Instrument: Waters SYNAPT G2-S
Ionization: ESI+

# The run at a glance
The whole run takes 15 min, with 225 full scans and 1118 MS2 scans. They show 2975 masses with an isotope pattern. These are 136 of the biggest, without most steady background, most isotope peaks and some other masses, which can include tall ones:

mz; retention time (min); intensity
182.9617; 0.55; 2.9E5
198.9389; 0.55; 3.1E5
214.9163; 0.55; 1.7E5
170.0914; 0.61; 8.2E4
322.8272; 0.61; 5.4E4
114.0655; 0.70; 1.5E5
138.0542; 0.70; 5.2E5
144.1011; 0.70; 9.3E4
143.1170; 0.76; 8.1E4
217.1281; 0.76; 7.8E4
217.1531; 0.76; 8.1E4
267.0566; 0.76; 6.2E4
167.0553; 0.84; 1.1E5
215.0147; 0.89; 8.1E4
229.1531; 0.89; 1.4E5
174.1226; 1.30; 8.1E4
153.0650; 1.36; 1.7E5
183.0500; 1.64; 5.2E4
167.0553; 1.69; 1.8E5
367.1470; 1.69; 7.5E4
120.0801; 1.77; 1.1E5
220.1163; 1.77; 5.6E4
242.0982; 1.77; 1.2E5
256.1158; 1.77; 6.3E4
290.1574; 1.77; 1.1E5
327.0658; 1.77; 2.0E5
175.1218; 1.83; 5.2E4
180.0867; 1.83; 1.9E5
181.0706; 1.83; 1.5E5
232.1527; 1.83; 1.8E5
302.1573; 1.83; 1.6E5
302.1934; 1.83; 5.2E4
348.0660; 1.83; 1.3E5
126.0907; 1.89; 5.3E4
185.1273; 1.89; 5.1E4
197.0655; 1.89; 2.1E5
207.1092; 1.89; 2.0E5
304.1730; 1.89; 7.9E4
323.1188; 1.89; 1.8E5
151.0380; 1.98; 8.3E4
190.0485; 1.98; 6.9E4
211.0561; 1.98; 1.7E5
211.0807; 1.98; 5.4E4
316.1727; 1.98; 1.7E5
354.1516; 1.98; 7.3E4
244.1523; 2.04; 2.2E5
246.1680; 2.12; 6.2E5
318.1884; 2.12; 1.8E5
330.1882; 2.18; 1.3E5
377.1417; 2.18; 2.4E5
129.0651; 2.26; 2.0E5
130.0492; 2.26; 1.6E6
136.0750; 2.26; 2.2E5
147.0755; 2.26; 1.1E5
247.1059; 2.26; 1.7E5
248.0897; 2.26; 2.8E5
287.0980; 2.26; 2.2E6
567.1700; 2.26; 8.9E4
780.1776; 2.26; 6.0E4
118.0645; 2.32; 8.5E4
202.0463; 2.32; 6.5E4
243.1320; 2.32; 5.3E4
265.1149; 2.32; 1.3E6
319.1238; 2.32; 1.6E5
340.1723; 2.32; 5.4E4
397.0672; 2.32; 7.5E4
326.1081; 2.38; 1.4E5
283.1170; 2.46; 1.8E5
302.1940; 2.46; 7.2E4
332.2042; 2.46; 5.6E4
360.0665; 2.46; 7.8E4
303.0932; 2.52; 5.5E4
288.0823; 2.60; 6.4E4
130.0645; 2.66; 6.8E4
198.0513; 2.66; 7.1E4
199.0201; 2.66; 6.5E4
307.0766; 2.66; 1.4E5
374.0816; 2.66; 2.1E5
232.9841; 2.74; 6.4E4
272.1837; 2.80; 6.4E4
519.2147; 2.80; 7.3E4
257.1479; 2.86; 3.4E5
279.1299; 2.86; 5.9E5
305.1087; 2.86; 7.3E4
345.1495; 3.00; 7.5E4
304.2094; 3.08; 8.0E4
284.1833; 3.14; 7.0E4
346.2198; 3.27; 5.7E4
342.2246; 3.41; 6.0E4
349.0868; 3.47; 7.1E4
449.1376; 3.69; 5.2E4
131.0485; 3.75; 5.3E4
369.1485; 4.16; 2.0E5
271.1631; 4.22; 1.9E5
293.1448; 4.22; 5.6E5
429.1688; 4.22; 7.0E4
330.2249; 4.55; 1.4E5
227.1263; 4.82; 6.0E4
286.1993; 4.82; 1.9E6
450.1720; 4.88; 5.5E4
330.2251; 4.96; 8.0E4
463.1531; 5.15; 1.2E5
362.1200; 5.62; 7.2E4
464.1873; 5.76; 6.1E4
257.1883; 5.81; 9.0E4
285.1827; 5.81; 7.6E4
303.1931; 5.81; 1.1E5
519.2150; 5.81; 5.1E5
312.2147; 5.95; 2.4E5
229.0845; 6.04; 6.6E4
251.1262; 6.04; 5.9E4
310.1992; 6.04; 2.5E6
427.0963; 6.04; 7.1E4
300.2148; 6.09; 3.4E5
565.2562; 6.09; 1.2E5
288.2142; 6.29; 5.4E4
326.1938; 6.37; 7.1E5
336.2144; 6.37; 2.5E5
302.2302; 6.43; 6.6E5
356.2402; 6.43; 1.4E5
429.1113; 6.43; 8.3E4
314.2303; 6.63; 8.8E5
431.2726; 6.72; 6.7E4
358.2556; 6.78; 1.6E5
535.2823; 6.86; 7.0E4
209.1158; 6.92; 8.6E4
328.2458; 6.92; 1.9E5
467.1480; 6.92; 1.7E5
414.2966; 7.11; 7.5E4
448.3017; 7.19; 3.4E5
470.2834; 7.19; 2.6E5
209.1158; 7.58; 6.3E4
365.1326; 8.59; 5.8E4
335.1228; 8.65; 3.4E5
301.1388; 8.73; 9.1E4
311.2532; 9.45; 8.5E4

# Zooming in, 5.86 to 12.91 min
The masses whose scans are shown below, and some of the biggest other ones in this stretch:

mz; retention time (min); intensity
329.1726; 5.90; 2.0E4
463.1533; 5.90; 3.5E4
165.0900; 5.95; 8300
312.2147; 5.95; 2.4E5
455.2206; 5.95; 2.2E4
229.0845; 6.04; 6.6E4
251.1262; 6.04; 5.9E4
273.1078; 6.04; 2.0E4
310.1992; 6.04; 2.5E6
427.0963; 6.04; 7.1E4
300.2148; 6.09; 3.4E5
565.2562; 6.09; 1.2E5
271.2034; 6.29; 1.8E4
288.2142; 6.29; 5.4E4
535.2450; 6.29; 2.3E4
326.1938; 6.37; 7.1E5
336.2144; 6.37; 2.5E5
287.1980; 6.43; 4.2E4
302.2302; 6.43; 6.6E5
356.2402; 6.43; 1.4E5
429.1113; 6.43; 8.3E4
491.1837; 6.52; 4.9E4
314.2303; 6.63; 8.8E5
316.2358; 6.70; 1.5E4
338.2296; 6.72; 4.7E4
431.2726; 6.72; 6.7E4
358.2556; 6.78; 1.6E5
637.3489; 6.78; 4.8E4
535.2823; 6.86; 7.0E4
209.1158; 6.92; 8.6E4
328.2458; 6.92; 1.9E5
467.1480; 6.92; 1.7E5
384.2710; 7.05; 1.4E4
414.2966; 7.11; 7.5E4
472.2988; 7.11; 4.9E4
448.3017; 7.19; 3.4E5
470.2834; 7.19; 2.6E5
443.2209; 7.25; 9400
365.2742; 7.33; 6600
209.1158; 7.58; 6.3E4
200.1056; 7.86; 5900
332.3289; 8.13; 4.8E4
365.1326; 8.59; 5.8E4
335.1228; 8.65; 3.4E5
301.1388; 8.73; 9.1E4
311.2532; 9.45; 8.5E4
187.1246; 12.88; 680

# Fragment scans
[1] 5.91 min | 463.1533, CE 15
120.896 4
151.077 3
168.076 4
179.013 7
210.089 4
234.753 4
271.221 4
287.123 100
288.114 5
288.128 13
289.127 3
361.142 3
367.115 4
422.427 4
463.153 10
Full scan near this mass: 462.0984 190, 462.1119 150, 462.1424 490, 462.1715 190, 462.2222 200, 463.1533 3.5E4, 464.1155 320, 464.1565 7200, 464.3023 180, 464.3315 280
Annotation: Ion formula probably C21H28NaO10+. This scan alone may not settle the call.

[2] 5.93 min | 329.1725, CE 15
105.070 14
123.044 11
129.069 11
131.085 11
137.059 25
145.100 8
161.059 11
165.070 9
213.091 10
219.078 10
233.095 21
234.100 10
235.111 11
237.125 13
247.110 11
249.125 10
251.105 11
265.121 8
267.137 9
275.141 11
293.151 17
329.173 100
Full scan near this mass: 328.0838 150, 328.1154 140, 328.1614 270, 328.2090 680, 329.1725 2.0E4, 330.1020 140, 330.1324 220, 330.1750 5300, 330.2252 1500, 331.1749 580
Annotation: Ion formula probably C20H25O4+. This scan alone may not settle the call.
Assigned peaks: 329.173 C20H25O4+ (precursor); 275.141 C20H19O+; 267.137 C18H19O2+; 265.121 C18H17O2+; 251.105 C17H15O2+; 235.111 C17H15O+; 233.095 C17H13O+; 213.091 C14H13O2+; 165.070 C13H9+; 161.059 C10H9O2+; 137.059 C8H9O2+; 131.085 C10H11+; 129.069 C10H9+; 123.044 C7H7O2+; 105.070 C8H9+

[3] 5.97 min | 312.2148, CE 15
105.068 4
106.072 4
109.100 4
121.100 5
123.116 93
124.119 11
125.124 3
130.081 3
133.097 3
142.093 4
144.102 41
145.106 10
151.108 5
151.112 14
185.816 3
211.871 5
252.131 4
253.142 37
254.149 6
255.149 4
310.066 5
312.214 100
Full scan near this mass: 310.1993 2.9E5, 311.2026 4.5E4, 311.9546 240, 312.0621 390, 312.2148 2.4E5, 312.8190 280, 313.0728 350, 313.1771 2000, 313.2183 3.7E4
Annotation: Losses from the precursor: C3H9N to 253.142. Tentative formulas, best first: C17H30NO4+, score 0.36. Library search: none.

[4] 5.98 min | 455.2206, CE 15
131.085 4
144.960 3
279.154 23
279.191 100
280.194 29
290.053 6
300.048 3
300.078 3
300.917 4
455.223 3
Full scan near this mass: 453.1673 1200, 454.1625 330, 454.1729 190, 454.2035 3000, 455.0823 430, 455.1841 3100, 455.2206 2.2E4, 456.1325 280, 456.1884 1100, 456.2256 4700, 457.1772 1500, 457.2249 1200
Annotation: Ion formula probably C21H36NaO9+. This scan alone may not settle the call.

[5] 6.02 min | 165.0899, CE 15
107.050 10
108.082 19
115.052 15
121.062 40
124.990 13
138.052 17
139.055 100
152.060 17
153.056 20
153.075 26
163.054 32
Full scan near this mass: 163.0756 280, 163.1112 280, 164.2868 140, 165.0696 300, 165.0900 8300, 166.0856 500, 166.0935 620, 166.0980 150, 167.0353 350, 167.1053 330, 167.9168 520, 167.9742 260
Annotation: Ion formula probably C10H13O2+. This scan alone may not settle the call. Much of the strong signal is not assigned to this ion.

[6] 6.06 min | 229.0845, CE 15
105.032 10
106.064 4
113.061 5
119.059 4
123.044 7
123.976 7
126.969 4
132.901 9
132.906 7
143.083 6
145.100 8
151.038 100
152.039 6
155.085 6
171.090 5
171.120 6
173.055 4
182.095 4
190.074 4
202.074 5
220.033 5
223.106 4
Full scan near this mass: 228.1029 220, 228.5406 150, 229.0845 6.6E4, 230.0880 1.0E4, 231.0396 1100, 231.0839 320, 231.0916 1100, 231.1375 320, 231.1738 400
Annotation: Ion formula probably C14H13O3+.
Possible structures for C14H12O3 [M+H]+ (probability): oxybenzone, COc1ccc(C(=O)c2ccccc2)c(O)c1: 0.26; something else: 0.74
Assigned peaks: 155.085 C12H11+; 151.038 C8H7O3+; 123.044 C7H7O2+; 113.061 C6H9O2+

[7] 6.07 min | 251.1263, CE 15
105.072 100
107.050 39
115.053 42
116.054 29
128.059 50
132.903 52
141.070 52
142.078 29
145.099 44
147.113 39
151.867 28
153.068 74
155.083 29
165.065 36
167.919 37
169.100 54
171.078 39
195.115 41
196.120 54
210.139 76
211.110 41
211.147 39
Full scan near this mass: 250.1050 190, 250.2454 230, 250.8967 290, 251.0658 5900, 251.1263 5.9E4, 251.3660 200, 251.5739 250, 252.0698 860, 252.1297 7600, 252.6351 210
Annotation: Ion formula probably C14H19O4+. Much of the strong signal is not assigned to this ion.

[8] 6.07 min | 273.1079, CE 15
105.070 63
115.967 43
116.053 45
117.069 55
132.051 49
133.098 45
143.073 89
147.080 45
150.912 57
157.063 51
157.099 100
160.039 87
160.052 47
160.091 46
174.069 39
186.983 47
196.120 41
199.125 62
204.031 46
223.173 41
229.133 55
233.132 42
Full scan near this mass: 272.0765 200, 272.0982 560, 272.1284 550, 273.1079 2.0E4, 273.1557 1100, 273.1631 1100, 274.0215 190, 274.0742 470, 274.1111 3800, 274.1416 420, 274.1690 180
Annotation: Ion formula probably C14H18NaO4+. This ion alone may not settle the call. Much of the strong signal is not assigned to this ion.

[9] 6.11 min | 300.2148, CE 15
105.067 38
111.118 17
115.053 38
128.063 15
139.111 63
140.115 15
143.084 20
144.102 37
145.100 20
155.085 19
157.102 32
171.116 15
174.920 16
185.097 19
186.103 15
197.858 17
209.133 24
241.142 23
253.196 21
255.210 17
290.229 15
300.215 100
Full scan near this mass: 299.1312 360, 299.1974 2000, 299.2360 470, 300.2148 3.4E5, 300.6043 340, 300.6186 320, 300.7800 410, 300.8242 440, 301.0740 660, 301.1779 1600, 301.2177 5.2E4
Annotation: Ion formula C16H30NO4+; adduct and structure open. This scan alone may not settle the call.

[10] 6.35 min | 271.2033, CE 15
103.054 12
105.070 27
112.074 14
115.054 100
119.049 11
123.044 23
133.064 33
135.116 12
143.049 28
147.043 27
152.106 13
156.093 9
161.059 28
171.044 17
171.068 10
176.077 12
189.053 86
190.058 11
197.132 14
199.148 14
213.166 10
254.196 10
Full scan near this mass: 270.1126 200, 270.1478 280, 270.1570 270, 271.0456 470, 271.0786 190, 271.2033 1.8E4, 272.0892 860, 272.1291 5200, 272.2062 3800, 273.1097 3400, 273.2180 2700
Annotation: Ion formula C19H27O+; adduct and structure open. This scan alone may not settle the call.
Possible structures (probability): Dehydroepiandrosterone, CC12CCC3C(CC=C4CC(O)CCC43C)C1CCC2=O as [M+H-H2O]+: 0.28; CC12CCC3C(=CC=C4CCCCC43C)C1CCC2=O as [M+H]+: 0.22; C=C1CC2(C)C(=O)CCC2C2CCC3=CCCCC3C12 as [M+H]+: 0.06; CC12CCC=C1C1=C(CC2)C2(C)CCC(=O)CC2CC1 as [M+H]+ (in silico): 0.04; something else: 0.40
Assigned peaks: 213.166 C16H21+; 199.148 C15H19+; 197.132 C15H17+; 143.049 C10H7O+; 135.116 C10H15+; 133.064 C9H9O+; 119.049 C8H7O+; 115.054 C9H7+; 105.070 C8H9+; 103.054 C8H7+

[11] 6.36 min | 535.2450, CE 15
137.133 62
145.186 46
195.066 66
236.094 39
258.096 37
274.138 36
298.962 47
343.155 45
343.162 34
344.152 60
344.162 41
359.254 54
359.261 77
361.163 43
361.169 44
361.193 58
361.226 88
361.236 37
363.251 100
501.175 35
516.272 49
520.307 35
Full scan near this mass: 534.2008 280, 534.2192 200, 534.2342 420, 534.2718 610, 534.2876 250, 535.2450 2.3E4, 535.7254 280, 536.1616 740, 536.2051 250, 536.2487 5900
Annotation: Fragments with one fitting formula: 137.133 C10H17+. No formula scored well. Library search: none.

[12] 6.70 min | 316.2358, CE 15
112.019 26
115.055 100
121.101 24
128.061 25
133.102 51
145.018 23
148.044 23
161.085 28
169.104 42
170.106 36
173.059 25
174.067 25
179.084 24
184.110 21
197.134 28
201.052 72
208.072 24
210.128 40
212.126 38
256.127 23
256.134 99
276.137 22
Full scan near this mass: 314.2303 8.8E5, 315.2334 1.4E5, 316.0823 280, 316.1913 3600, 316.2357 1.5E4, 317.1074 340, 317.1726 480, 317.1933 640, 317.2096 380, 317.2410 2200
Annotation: Fragments with one fitting formula: 133.102 C10H13+, 115.055 C9H7+. No formula scored well. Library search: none.

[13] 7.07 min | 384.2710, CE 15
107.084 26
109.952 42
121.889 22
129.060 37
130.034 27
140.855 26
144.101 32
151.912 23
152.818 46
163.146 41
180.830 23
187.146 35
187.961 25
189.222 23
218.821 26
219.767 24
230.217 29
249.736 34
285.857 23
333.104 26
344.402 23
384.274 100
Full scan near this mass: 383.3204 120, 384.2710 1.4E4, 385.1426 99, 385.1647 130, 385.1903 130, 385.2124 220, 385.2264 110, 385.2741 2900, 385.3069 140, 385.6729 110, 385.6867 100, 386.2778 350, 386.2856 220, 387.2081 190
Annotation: Ion formula probably C21H38NO5+. This scan alone may not settle the call. Much of the strong signal is not assigned to this ion.

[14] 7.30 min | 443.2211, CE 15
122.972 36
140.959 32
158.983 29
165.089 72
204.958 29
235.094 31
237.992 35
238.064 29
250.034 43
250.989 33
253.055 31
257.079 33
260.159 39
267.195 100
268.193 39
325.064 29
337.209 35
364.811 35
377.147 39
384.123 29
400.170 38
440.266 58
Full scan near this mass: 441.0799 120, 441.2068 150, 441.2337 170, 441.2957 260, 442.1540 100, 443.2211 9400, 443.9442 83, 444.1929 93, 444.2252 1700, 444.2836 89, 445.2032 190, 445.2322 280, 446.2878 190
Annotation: Ion formula probably C20H36NaO9+. This scan alone may not settle the call. Much of the strong signal is not assigned to this ion.

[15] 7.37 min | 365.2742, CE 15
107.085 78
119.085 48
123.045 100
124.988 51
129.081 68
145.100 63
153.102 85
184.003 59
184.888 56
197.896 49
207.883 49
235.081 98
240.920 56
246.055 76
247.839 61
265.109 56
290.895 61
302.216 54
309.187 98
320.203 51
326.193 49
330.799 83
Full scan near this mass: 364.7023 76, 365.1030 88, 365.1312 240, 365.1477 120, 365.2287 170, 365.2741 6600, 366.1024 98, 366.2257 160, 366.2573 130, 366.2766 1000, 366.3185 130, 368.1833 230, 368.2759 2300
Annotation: Ion formula probably C19H38N2NaO3+. This ion alone may not settle the call. Much of the strong signal is not assigned to this ion.

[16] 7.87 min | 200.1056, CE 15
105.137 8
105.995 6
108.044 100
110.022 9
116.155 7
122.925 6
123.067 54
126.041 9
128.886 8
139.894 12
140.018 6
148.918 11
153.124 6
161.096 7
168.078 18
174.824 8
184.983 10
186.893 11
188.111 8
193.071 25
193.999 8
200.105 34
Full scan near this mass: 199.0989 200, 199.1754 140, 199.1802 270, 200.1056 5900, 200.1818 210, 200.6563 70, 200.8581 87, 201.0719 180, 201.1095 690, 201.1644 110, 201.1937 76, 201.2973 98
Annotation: [M+H]+ of C13H13NO; best candidate, uncertain: 4-methoxy-N-phenylaniline, COc1ccc(Nc2ccccc2)cc1. This scan alone may not settle the call.
Possible structures for C13H13NO [M+H]+ (probability): 4-methoxy-N-phenylaniline, COc1ccc(Nc2ccccc2)cc1: 0.61; something else: 0.39
Assigned peaks: 200.105 C13H14NO+ (precursor); 161.096 C11H13O+; 108.044 C6H6NO+

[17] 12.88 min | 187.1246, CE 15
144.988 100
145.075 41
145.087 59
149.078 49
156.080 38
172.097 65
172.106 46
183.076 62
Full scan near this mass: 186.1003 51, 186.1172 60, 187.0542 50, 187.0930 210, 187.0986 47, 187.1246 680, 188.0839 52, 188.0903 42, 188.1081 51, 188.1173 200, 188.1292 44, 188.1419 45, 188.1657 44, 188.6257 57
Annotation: Ion formula probably C12H15N2+. This ion alone may not settle the call. Much of the strong signal is not assigned to this ion.

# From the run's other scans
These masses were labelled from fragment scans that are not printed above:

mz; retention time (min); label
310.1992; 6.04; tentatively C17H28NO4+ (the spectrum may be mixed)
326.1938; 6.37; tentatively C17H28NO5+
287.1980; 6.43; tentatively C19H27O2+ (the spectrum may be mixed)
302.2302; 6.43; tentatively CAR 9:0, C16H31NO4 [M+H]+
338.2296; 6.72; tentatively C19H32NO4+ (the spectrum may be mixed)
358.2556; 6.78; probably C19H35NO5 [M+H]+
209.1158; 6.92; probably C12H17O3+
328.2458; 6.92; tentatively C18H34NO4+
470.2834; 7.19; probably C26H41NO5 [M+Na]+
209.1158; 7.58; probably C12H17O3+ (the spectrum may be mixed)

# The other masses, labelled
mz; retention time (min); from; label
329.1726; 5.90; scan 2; tentatively C20H25O4+
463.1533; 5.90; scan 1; tentatively C21H28NaO10+
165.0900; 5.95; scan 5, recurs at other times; tentatively C10H13O2+ (the spectrum may be mixed) (perhaps background, or a peak's tail)
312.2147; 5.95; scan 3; unknown
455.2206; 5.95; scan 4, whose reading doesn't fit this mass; unknown
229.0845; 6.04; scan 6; tentatively C14H13O3+
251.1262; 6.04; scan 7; tentatively C14H19O4+ (the spectrum may be mixed)
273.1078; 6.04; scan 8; tentatively C14H18NaO4+ (the spectrum may be mixed)
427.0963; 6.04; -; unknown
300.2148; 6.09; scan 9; probably C16H30NO4+
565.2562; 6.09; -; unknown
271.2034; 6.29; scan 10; probably C19H27O+
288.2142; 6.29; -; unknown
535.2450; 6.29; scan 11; unknown
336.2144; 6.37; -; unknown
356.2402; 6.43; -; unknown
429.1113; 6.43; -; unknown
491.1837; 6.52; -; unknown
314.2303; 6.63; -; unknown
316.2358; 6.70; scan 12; unknown
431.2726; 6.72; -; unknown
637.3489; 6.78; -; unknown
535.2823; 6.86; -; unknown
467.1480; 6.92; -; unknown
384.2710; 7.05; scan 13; tentatively C21H38NO5+ (the spectrum may be mixed)
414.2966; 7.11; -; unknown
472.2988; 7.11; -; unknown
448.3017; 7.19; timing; probably [M+H]+ of the molecule that gives 470.2834 (C26H41NO5)
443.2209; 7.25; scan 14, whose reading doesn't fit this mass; unknown
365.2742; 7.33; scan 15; tentatively C19H38N2NaO3+ (the spectrum may be mixed)
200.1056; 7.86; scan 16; tentatively 4-methoxy-N-phenylaniline, C13H13NO [M+H]+, usually a lab contaminant
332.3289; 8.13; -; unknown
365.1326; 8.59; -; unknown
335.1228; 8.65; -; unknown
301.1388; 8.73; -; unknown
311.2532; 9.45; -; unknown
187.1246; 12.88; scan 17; tentatively C12H15N2+ (the spectrum may be mixed)

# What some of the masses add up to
- At 7.19 min, 2 masses probably come from one molecule, C26H41NO5: 470.2834 [M+Na]+ and 448.3017 [M+H]+.